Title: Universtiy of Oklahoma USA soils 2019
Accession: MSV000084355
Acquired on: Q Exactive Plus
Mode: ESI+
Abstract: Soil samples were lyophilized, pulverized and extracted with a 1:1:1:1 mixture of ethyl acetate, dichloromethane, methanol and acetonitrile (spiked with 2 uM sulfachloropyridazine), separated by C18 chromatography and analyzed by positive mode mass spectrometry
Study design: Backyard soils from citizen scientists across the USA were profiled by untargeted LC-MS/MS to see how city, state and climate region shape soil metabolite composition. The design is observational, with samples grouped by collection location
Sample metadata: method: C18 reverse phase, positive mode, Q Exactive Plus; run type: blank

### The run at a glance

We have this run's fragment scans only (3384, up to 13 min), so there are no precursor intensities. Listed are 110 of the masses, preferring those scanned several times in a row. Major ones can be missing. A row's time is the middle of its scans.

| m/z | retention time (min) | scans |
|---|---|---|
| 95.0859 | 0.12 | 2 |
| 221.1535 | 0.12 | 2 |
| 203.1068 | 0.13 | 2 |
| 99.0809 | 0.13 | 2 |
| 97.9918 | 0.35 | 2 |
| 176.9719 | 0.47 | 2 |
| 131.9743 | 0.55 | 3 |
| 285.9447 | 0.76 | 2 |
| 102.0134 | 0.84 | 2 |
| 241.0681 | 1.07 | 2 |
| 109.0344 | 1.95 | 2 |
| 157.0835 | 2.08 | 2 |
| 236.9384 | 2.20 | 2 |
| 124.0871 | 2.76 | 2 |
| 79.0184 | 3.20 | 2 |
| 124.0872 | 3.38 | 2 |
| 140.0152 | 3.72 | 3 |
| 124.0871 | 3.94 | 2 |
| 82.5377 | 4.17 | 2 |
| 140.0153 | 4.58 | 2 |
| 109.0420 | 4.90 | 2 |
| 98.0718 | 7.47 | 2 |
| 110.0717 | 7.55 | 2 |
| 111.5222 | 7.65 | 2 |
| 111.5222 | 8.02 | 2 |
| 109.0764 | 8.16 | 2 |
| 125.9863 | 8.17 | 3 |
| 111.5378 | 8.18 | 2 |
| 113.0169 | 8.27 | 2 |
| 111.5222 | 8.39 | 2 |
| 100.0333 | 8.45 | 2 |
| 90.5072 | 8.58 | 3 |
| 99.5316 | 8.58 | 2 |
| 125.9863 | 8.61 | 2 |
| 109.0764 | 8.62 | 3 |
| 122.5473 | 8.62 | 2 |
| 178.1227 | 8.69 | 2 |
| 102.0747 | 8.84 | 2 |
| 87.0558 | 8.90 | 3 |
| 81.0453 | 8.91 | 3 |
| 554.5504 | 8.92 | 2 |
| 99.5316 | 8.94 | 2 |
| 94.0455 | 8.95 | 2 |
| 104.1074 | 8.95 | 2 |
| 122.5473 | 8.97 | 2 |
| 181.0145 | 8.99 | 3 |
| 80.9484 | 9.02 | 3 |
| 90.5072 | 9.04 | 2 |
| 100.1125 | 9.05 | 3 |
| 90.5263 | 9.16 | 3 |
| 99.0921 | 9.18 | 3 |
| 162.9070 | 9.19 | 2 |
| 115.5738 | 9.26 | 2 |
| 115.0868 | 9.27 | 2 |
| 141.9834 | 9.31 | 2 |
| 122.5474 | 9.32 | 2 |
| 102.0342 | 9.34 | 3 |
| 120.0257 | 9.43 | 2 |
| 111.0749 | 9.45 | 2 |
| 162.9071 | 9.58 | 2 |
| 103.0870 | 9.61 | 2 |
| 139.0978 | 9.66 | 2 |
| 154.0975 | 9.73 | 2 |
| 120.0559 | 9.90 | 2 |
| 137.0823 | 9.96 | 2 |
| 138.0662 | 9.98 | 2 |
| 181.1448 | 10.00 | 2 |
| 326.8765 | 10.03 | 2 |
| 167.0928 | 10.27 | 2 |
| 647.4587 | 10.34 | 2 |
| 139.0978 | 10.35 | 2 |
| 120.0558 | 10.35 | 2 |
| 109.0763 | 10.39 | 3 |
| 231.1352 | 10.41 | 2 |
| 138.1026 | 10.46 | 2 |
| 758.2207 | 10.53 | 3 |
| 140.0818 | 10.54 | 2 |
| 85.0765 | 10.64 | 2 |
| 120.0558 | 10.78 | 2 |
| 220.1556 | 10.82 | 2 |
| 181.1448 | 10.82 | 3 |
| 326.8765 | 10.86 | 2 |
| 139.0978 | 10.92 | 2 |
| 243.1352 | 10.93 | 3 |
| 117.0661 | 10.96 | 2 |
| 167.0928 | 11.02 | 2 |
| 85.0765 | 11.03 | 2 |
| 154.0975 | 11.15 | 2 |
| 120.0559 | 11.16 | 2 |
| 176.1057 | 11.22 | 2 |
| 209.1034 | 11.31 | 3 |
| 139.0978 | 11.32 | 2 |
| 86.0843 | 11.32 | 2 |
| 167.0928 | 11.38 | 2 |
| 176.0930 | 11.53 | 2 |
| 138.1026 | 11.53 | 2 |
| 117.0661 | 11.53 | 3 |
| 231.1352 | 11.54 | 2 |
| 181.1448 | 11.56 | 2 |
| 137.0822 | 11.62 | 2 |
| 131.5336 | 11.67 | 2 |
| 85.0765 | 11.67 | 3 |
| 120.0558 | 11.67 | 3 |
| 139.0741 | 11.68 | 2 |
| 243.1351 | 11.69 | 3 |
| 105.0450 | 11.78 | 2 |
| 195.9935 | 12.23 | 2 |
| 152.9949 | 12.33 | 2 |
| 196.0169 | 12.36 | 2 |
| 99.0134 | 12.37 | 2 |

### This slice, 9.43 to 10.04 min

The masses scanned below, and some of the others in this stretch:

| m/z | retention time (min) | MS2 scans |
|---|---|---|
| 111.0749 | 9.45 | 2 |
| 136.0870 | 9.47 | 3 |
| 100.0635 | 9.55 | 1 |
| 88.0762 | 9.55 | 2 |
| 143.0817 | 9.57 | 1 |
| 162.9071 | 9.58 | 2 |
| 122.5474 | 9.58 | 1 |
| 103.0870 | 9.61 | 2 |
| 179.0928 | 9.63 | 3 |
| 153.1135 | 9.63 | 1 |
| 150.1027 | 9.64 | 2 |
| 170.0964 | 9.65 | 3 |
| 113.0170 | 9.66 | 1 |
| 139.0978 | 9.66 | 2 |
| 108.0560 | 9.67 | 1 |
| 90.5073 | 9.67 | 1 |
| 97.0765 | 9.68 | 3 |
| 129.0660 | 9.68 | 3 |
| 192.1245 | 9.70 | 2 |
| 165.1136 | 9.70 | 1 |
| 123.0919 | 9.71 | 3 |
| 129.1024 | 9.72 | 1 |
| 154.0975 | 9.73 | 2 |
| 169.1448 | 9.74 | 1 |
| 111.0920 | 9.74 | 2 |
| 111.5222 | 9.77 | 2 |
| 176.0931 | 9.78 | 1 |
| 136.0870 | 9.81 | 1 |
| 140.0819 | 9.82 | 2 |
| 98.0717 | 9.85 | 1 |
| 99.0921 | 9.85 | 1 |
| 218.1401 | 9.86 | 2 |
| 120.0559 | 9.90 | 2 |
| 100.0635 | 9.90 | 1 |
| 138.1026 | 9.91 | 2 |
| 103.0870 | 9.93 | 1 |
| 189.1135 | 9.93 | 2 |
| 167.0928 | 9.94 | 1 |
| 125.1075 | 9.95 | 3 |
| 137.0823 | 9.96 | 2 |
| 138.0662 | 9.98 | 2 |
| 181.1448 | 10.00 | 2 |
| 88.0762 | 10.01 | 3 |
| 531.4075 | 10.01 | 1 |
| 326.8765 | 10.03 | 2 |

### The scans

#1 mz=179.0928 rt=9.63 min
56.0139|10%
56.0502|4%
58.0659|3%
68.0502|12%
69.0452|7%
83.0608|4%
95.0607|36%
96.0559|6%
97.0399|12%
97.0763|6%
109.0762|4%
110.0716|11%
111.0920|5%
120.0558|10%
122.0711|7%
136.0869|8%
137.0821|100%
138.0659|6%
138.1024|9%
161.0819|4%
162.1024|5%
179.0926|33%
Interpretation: The ion is C8H11N4O+. Confidence 1.00. Likely class: Azoles.
Fragment ions: 56.0139 C2H2NO+ | 56.0502 C3H6N+ | 68.0502 C4H6N+ | 69.0452 C3H5N2+ | 95.0607 C5H7N2+ (loss of C3H4N2O) | 96.0559 C4H6N3+ (loss of C4H5NO) | 97.0399 C4H5N2O+ (loss of C4H6N2) | 97.0763 C5H9N2+ (loss of C3H2N2O) | 109.0762 C6H9N2+ (loss of C2H2N2O) | 110.0716 C5H8N3+ (loss of C3H3NO) | 111.0920 C6H11N2+ (loss of C2N2O) | 120.0558 C6H6N3+ (loss of C2H5NO) | 122.0711 C6H8N3+ (loss of C2H3NO) | 136.0869 C7H10N3+ (loss of HNCO) | 137.0821 C6H9N4+ (loss of C2H2O) | 138.0659 C6H8N3O+ (loss of C2H3N) | 179.0926 C8H11N4O+ precursor

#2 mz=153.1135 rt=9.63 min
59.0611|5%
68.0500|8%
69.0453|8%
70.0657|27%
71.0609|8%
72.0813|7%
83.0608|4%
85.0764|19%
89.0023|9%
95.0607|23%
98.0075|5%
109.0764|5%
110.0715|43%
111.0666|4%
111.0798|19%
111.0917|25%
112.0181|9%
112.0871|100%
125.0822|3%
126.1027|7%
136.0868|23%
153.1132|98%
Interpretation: The ion is C7H13N4+. Confidence 1.00.
Fragment ions: 59.0611 C2H7N2+ (loss of C5H6N2) | 68.0500 C4H6N+ (loss of C3H7N3) | 69.0453 C3H5N2+ (loss of C4H8N2) | 70.0657 C4H8N+ (loss of C3H5N3) | 71.0609 C3H7N2+ (loss of C4H6N2) | 72.0813 C4H10N+ (loss of C3H3N3) | 83.0608 C4H7N2+ (loss of C3H6N2) | 85.0764 C4H9N2+ (loss of C3H4N2) | 95.0607 C5H7N2+ (loss of C2H6N2) | 109.0764 C6H9N2+ (loss of CH4N2) | 110.0715 C5H8N3+ (loss of C2H5N) | 111.0666 C4H7N4+ (loss of C3H6) | 111.0917 C6H11N2+ (loss of CH2N2) | 112.0871 C5H10N3+ (loss of C2H3N) | 126.1027 C6H12N3+ (loss of HCN) | 136.0868 C7H10N3+ (loss of NH3) | 153.1132 C7H13N4+ precursor

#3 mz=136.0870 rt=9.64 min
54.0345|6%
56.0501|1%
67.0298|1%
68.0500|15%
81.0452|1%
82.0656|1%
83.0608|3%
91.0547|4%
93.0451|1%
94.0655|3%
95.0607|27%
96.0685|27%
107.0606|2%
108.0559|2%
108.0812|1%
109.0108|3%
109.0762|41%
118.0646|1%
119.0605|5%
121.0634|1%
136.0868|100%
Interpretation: The ion is C7H10N3+. Confidence 1.00.
Fragment ions: 54.0345 C3H4N+ (loss of C4H6N2) | 68.0500 C4H6N+ (loss of C3H4N2) | 83.0608 C4H7N2+ (loss of C3H3N) | 94.0655 C6H8N+ (loss of CH2N2) | 95.0607 C5H7N2+ (loss of C2H3N) | 107.0606 C6H7N2+ (loss of CH3N) | 108.0559 C5H6N3+ (loss of C2H4) | 109.0762 C6H9N2+ (loss of HCN) | 119.0605 C7H7N2+ (loss of NH3) | 136.0868 C7H10N3+ precursor

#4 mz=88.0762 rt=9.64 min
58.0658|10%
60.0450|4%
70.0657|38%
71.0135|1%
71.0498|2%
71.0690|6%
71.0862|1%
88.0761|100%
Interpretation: C4H10NO+; most likely C4H9NO as [M+H]+. No structure assigned. Confidence 0.98.
Fragment ions: 58.0658 C3H8N+ (loss of CH2O) | 60.0450 C2H6NO+ (loss of C2H4) | 70.0657 C4H8N+ (loss of H2O) | 71.0498 C4H7O+ (loss of NH3) | 88.0761 C4H10NO+ precursor
Ranked candidates for C4H9NO [M+H]+: 2-(1-Aziridinyl)ethanol, OCCN1CC1, p=9% | pyrrolidin-3-ol, OC1CCNC1, p=4% | other, p=87%

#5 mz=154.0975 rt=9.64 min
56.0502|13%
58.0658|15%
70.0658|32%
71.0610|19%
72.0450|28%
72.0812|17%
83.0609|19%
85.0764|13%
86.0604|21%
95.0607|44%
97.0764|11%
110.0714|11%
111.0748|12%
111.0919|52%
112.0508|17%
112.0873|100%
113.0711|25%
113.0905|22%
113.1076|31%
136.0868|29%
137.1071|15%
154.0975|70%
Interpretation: The ion is C7H12N3O+. Confidence 1.00.
Fragment ions: 56.0502 C3H6N+ (loss of C4H6N2O) | 58.0658 C3H8N+ (loss of C4H4N2O) | 70.0658 C4H8N+ (loss of C3H4N2O) | 71.0610 C3H7N2+ (loss of C4H5NO) | 72.0450 C3H6NO+ (loss of C4H6N2) | 72.0812 C4H10N+ (loss of C3H2N2O) | 83.0609 C4H7N2+ (loss of C3H5NO) | 85.0764 C4H9N2+ (loss of C3H3NO) | 86.0604 C4H8NO+ (loss of C3H4N2) | 95.0607 C5H7N2+ (loss of C2H5NO) | 97.0764 C5H9N2+ (loss of C2H3NO) | 110.0714 C5H8N3+ (loss of C2H4O) | 111.0919 C6H11N2+ (loss of HNCO) | 112.0508 C4H6N3O+ (loss of C3H6) | 112.0873 C5H10N3+ (loss of C2H2O) | 113.0711 C5H9N2O+ (loss of C2H3N) | 136.0868 C7H10N3+ (loss of H2O) | 154.0975 C7H12N3O+ precursor

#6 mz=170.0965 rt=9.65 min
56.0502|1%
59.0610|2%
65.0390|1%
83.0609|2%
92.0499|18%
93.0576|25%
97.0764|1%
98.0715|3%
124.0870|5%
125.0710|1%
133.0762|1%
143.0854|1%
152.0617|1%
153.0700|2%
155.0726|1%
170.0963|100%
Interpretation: The ion is C12H12N+. Confidence 1.00. Likely class: Benzene and substituted derivatives.
Fragment ions: 65.0390 C5H5+ | 92.0499 C6H6N+ (loss of C6H6) | 93.0576 C6H7N+• | 153.0700 C12H9+ (loss of NH3) | 170.0963 C12H12N+ precursor

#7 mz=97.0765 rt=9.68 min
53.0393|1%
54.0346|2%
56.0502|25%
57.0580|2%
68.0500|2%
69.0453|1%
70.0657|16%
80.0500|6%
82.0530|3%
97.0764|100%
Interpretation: The ion is C5H9N2+. Confidence 1.00.
Fragment ions: 54.0346 C3H4N+ (loss of C2H5N) | 56.0502 C3H6N+ (loss of C2H3N) | 68.0500 C4H6N+ (loss of CH3N) | 69.0453 C3H5N2+ (loss of C2H4) | 70.0657 C4H8N+ (loss of HCN) | 80.0500 C5H6N+ (loss of NH3) | 97.0764 C5H9N2+ precursor

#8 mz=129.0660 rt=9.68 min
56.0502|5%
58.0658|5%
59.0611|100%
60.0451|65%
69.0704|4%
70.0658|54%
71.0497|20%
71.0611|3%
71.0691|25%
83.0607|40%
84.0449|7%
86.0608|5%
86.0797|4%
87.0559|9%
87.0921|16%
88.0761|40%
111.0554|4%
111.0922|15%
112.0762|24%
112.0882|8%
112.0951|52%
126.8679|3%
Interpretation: The ion is C5H9N2O2+. Confidence 0.99.
Fragment ions: 56.0502 C3H6N+ (loss of C2H3NO2) | 58.0658 C3H8N+ (loss of C2HNO2) | 59.0611 C2H7N2+ (loss of C3H2O2) | 60.0451 C2H6NO+ (loss of C3H3NO) | 70.0658 C4H8N+ (loss of CHNO2) | 71.0497 C4H7O+ (loss of CH2N2O) | 83.0607 C4H7N2+ (loss of CH2O2) | 84.0449 C4H6NO+ (loss of CH3NO) | 86.0608 C4H8NO+ (loss of HNCO) | 87.0559 C3H7N2O+ (loss of C2H2O)

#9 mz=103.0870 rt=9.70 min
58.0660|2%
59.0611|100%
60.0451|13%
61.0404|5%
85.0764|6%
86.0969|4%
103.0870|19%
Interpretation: C4H11N2O+; most likely C4H10N2O as [M+H]+. No structure assigned. Confidence 0.92.
Fragment ions: 59.0611 C2H7N2+ (loss of C2H4O) | 60.0451 C2H6NO+ (loss of C2H5N) | 85.0764 C4H9N2+ (loss of H2O) | 103.0870 C4H11N2O+ precursor
Ranked candidates for C4H10N2O [M+H]+: 2,5-dimethyl-1,3,4-oxadiazolidine, CC1NNC(C)O1, p=9% | 3,5-dimethyl-1,2,4-oxadiazolidine, CC1NOC(C)N1, p=3% | other, p=88%

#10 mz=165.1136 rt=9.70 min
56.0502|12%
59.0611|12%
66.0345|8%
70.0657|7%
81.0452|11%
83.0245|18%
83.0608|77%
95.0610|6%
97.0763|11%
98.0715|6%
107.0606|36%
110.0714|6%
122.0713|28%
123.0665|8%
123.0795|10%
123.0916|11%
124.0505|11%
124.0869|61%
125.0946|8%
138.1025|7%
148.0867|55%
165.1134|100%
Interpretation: The ion is C8H13N4+. Confidence 1.00.
Fragment ions: 56.0502 C3H6N+ | 59.0611 C2H7N2+ | 66.0345 C4H4N+ (loss of C4H9N3) | 70.0657 C4H8N+ (loss of C4H5N3) | 81.0452 C4H5N2+ (loss of C4H8N2) | 83.0608 C4H7N2+ (loss of C4H6N2) | 95.0610 C5H7N2+ (loss of C3H6N2) | 97.0763 C5H9N2+ (loss of C3H4N2) | 98.0715 C4H8N3+ (loss of C4H5N) | 107.0606 C6H7N2+ (loss of C2H6N2) | 110.0714 C5H8N3+ (loss of C3H5N) | 122.0713 C6H8N3+ (loss of C2H5N) | 123.0665 C5H7N4+ (loss of C3H6) | 123.0795 C6H9N3+• | 123.0916 C7H11N2+ (loss of CH2N2) | 124.0869 C6H10N3+ (loss of C2H3N) | 138.1025 C7H12N3+ (loss of HCN) | 148.0867 C8H10N3+ (loss of NH3) | 165.1134 C8H13N4+ precursor

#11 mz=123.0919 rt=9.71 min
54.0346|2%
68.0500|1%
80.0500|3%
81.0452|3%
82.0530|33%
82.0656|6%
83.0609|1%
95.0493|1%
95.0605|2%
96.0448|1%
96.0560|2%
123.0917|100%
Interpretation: The ion is C7H11N2+. Confidence 1.00.
Fragment ions: 54.0346 C3H4N+ (loss of C4H7N) | 68.0500 C4H6N+ (loss of C3H5N) | 80.0500 C5H6N+ (loss of C2H5N) | 81.0452 C4H5N2+ (loss of C3H6) | 82.0656 C5H8N+ (loss of C2H3N) | 95.0605 C5H7N2+ (loss of C2H4) | 123.0917 C7H11N2+ precursor

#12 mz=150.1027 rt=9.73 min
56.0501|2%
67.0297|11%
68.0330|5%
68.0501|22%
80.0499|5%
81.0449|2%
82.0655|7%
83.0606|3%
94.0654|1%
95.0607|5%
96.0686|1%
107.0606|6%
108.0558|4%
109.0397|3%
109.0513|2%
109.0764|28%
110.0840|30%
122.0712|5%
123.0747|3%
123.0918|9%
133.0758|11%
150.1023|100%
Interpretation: The ion is C8H12N3+. Confidence 0.97.
Fragment ions: 56.0501 C3H6N+ (loss of C5H6N2) | 67.0297 C3H3N2+ (loss of C5H9N) | 68.0501 C4H6N+ (loss of C4H6N2) | 80.0499 C5H6N+ (loss of C3H6N2) | 81.0449 C4H5N2+ (loss of C4H7N) | 82.0655 C5H8N+ (loss of C3H4N2) | 83.0606 C4H7N2+ (loss of C4H5N) | 94.0654 C6H8N+ (loss of C2H4N2) | 95.0607 C5H7N2+ (loss of C3H5N) | 107.0606 C6H7N2+ (loss of C2H5N) | 108.0558 C5H6N3+ (loss of C3H6) | 109.0764 C6H9N2+ (loss of C2H3N) | 122.0712 C6H8N3+ (loss of C2H4) | 123.0918 C7H11N2+ (loss of HCN) | 133.0758 C8H9N2+ (loss of NH3) | 150.1023 C8H12N3+ precursor

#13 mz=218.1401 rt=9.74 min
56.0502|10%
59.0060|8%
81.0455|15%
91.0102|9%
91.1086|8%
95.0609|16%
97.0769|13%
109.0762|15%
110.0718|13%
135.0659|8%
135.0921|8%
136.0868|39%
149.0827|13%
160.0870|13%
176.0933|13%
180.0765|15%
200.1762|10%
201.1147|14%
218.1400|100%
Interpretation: Best ion formula, uncertain: C11H16N5+. Confidence 0.76.
Fragment ions: 56.0502 C3H6N+ | 81.0455 C4H5N2+ | 95.0609 C5H7N2+ | 97.0769 C5H9N2+ | 109.0762 C6H9N2+ | 110.0718 C5H8N3+ | 135.0921 C8H11N2+ (loss of C3H5N3) | 136.0868 C7H10N3+ (loss of C4H6N2) | 149.0827 C7H9N4+ (loss of C4H7N) | 160.0870 C9H10N3+ (loss of C2H6N2) | 176.0933 C8H10N5+ (loss of C3H6) | 201.1147 C11H13N4+ (loss of NH3) | 218.1400 C11H16N5+ precursor

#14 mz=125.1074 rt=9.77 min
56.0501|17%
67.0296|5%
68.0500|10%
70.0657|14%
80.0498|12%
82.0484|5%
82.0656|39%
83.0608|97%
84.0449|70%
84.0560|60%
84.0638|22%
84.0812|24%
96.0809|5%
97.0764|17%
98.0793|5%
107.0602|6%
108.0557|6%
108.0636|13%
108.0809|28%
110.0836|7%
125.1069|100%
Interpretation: The ion is C7H13N2+. Confidence 0.98.
Fragment ions: 56.0501 C3H6N+ (loss of C4H7N) | 67.0296 C3H3N2+ (loss of C4H10) | 68.0500 C4H6N+ (loss of C3H7N) | 70.0657 C4H8N+ (loss of C3H5N) | 80.0498 C5H6N+ (loss of C2H7N) | 82.0656 C5H8N+ (loss of C2H5N) | 83.0608 C4H7N2+ (loss of C3H6) | 84.0812 C5H10N+ (loss of C2H3N) | 96.0809 C6H10N+ (loss of CH3N) | 97.0764 C5H9N2+ (loss of C2H4) | 108.0809 C7H10N+ (loss of NH3) | 125.1069 C7H13N2+ precursor

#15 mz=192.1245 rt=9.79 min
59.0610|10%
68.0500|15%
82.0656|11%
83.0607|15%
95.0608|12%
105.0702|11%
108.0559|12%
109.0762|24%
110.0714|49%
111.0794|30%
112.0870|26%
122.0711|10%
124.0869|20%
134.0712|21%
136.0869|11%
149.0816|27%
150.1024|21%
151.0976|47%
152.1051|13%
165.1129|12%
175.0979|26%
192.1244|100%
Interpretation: The ion is C9H14N5+. Confidence 0.98.
Fragment ions: 59.0610 C2H7N2+ | 68.0500 C4H6N+ | 82.0656 C5H8N+ | 83.0607 C4H7N2+ | 95.0608 C5H7N2+ (loss of C4H7N3) | 108.0559 C5H6N3+ (loss of C4H8N2) | 109.0762 C6H9N2+ (loss of C3H5N3) | 110.0714 C5H8N3+ (loss of C4H6N2) | 112.0870 C5H10N3+ (loss of C4H4N2) | 122.0711 C6H8N3+ (loss of C3H6N2) | 124.0869 C6H10N3+ (loss of C3H4N2) | 134.0712 C7H8N3+ (loss of C2H6N2) | 136.0869 C7H10N3+ (loss of C2H4N2) | 149.0816 C7H9N4+ (loss of C2H5N) | 150.1024 C8H12N3+ (loss of CH2N2) | 151.0976 C7H11N4+ (loss of C2H3N) | 152.1051 C7H12N4+• | 175.0979 C9H11N4+ (loss of NH3) | 192.1244 C9H14N5+ precursor

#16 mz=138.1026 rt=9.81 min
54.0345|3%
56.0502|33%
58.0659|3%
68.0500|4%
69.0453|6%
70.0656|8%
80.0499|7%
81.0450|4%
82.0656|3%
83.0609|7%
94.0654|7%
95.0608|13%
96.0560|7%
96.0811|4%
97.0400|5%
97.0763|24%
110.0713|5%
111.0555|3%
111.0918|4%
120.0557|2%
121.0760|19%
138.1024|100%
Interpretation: The ion is C7H12N3+. Confidence 1.00.
Fragment ions: 54.0345 C3H4N+ (loss of C4H8N2) | 56.0502 C3H6N+ (loss of C4H6N2) | 58.0659 C3H8N+ (loss of C4H4N2) | 68.0500 C4H6N+ (loss of C3H6N2) | 69.0453 C3H5N2+ (loss of C4H7N) | 70.0656 C4H8N+ (loss of C3H4N2) | 80.0499 C5H6N+ (loss of C2H6N2) | 81.0450 C4H5N2+ (loss of C3H7N) | 82.0656 C5H8N+ (loss of C2H4N2) | 83.0609 C4H7N2+ (loss of C3H5N) | 94.0654 C6H8N+ (loss of CH4N2) | 95.0608 C5H7N2+ (loss of C2H5N) | 96.0560 C4H6N3+ (loss of C3H6) | 96.0811 C6H10N+ (loss of CH2N2) | 97.0763 C5H9N2+ (loss of C2H3N) | 110.0713 C5H8N3+ (loss of C2H4) | 111.0918 C6H11N2+ (loss of HCN) | 121.0760 C7H9N2+ (loss of NH3) | 138.1024 C7H12N3+ precursor

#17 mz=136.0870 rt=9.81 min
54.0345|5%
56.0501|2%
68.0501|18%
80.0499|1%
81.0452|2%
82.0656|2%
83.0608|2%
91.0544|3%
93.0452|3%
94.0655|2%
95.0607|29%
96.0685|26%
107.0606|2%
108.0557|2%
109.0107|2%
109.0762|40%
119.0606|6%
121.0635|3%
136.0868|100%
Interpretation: The ion is C7H10N3+. Confidence 1.00.
Fragment ions: 54.0345 C3H4N+ (loss of C4H6N2) | 56.0501 C3H6N+ (loss of C4H4N2) | 68.0501 C4H6N+ (loss of C3H4N2) | 81.0452 C4H5N2+ (loss of C3H5N) | 82.0656 C5H8N+ (loss of C2H2N2) | 83.0608 C4H7N2+ (loss of C3H3N) | 93.0452 C5H5N2+ (loss of C2H5N) | 94.0655 C6H8N+ (loss of CH2N2) | 95.0607 C5H7N2+ (loss of C2H3N) | 107.0606 C6H7N2+ (loss of CH3N) | 108.0557 C5H6N3+ (loss of C2H4) | 109.0762 C6H9N2+ (loss of HCN) | 119.0606 C7H7N2+ (loss of NH3) | 136.0868 C7H10N3+ precursor

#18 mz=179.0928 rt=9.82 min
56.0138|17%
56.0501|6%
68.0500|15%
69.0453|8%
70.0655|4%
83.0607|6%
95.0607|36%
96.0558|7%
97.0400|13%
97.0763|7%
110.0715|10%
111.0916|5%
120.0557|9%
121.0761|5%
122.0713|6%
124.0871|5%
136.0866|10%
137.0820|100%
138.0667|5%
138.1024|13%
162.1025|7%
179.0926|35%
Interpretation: The ion is C8H11N4O+. Confidence 1.00. Likely class: Azoles.
Fragment ions: 56.0138 C2H2NO+ | 56.0501 C3H6N+ | 68.0500 C4H6N+ | 69.0453 C3H5N2+ | 70.0655 C4H8N+ | 83.0607 C4H7N2+ (loss of C4H4N2O) | 95.0607 C5H7N2+ (loss of C3H4N2O) | 96.0558 C4H6N3+ (loss of C4H5NO) | 97.0400 C4H5N2O+ (loss of C4H6N2) | 97.0763 C5H9N2+ (loss of C3H2N2O) | 110.0715 C5H8N3+ (loss of C3H3NO) | 111.0916 C6H11N2+ (loss of C2N2O) | 120.0557 C6H6N3+ (loss of C2H5NO) | 121.0761 C7H9N2+ (loss of CH2N2O) | 122.0713 C6H8N3+ (loss of C2H3NO) | 124.0871 C6H10N3+ (loss of C2HNO) | 136.0866 C7H10N3+ (loss of HNCO) | 137.0820 C6H9N4+ (loss of C2H2O) | 138.0667 C6H8N3O+ (loss of C2H3N) | 179.0926 C8H11N4O+ precursor

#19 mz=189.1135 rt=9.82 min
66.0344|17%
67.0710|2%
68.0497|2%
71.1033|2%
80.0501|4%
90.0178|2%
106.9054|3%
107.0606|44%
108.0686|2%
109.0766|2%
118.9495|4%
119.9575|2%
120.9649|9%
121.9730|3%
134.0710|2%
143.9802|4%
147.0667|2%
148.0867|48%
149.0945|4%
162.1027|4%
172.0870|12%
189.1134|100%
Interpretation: The ion is C10H13N4+. Confidence 0.99.
Fragment ions: 66.0344 C4H4N+ | 80.0501 C5H6N+ | 107.0606 C6H7N2+ (loss of C4H6N2) | 109.0766 C6H9N2+ (loss of C4H4N2) | 134.0710 C7H8N3+ (loss of C3H5N) | 147.0667 C7H7N4+ (loss of C3H6) | 148.0867 C8H10N3+ (loss of C2H3N) | 162.1027 C9H12N3+ (loss of HCN) | 172.0870 C10H10N3+ (loss of NH3) | 189.1134 C10H13N4+ precursor

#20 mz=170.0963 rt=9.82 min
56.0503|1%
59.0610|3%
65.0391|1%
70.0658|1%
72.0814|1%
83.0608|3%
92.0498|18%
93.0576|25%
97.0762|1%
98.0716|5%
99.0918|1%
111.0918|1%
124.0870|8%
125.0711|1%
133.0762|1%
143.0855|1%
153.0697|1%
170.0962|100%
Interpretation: The ion is C12H12N+. Confidence 1.00. Likely class: Benzene and substituted derivatives.
Fragment ions: 56.0503 C3H6N+ | 65.0391 C5H5+ | 92.0498 C6H6N+ (loss of C6H6) | 93.0576 C6H7N+• | 153.0697 C12H9+ (loss of NH3) | 170.0962 C12H12N+ precursor

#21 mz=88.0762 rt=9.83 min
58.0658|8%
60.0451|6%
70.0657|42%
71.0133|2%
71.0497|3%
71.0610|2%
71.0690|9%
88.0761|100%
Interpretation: C4H10NO+; most likely C4H9NO as [M+H]+. No structure assigned. Confidence 0.98.
Fragment ions: 58.0658 C3H8N+ (loss of CH2O) | 60.0451 C2H6NO+ (loss of C2H4) | 70.0657 C4H8N+ (loss of H2O) | 71.0497 C4H7O+ (loss of NH3) | 88.0761 C4H10NO+ precursor
Ranked candidates for C4H9NO [M+H]+: 2-(1-Aziridinyl)ethanol, OCCN1CC1, p=9% | pyrrolidin-3-ol, OC1CCNC1, p=4% | other, p=87%

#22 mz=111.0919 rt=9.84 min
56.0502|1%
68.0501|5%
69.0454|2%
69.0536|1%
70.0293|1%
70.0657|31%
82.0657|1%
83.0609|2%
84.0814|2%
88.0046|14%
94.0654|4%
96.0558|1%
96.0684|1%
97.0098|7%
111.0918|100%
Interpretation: The ion is C6H11N2+. Confidence 1.00.
Fragment ions: 68.0501 C4H6N+ (loss of C2H5N) | 69.0454 C3H5N2+ (loss of C3H6) | 70.0657 C4H8N+ (loss of C2H3N) | 83.0609 C4H7N2+ (loss of C2H4) | 84.0814 C5H10N+ (loss of HCN) | 94.0654 C6H8N+ (loss of NH3) | 111.0918 C6H11N2+ precursor

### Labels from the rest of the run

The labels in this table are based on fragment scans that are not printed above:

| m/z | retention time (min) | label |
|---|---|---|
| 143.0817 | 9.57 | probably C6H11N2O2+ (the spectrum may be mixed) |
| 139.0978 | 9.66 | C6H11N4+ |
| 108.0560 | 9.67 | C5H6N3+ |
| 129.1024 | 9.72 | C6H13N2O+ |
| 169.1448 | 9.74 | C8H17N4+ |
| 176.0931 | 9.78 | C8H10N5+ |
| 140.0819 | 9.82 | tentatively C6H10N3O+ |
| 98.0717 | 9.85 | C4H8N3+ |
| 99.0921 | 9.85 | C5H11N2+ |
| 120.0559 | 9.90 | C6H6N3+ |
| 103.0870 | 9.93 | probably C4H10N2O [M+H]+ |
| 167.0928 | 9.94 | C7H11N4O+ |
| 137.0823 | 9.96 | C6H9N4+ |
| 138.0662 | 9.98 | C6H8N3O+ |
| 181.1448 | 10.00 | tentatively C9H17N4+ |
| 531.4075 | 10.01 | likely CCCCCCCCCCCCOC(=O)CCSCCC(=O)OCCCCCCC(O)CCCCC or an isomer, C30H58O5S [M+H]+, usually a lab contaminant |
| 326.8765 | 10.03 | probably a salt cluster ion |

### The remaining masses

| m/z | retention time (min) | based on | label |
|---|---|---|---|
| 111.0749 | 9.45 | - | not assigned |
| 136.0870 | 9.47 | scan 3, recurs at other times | C7H10N3+ (perhaps background, or a peak's tail) |
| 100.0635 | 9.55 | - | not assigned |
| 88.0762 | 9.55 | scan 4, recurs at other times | probably C4H9NO [M+H]+ (perhaps background, or a peak's tail) |
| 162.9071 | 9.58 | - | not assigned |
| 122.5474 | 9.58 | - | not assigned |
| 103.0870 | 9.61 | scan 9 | probably C4H10N2O [M+H]+ |
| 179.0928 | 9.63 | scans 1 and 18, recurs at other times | C8H11N4O+ (perhaps background, or a peak's tail) |
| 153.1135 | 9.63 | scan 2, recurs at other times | C7H13N4+ (perhaps background, or a peak's tail) |
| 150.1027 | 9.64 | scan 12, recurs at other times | C8H12N3+ (perhaps background, or a peak's tail) |
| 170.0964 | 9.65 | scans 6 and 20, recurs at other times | C12H12N+ (perhaps background, or a peak's tail) |
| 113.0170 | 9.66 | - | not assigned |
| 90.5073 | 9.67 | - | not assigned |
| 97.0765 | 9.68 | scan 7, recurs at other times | C5H9N2+ (perhaps background, or a peak's tail) |
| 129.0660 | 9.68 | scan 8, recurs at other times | C5H9N2O2+ (perhaps background, or a peak's tail) |
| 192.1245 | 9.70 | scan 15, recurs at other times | C9H14N5+ (perhaps background, or a peak's tail) |
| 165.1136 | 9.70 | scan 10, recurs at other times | C8H13N4+ (perhaps background, or a peak's tail) |
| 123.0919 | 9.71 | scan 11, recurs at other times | C7H11N2+ (perhaps background, or a peak's tail) |
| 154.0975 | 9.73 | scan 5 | C7H12N3O+ |
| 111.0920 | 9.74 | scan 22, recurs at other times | C6H11N2+ (perhaps background, or a peak's tail) |
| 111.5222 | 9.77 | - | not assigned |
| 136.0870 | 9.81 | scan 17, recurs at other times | C7H10N3+ (perhaps background, or a peak's tail) |
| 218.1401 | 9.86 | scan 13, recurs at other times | tentatively C11H16N5+ (perhaps background, or a peak's tail) |
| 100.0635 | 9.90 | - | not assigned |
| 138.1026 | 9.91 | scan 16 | C7H12N3+ |
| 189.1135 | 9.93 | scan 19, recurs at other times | C10H13N4+ (perhaps background, or a peak's tail) |
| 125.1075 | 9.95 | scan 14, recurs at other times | C7H13N2+ (perhaps background, or a peak's tail) |
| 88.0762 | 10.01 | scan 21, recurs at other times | probably C4H9NO [M+H]+ (perhaps background, or a peak's tail) |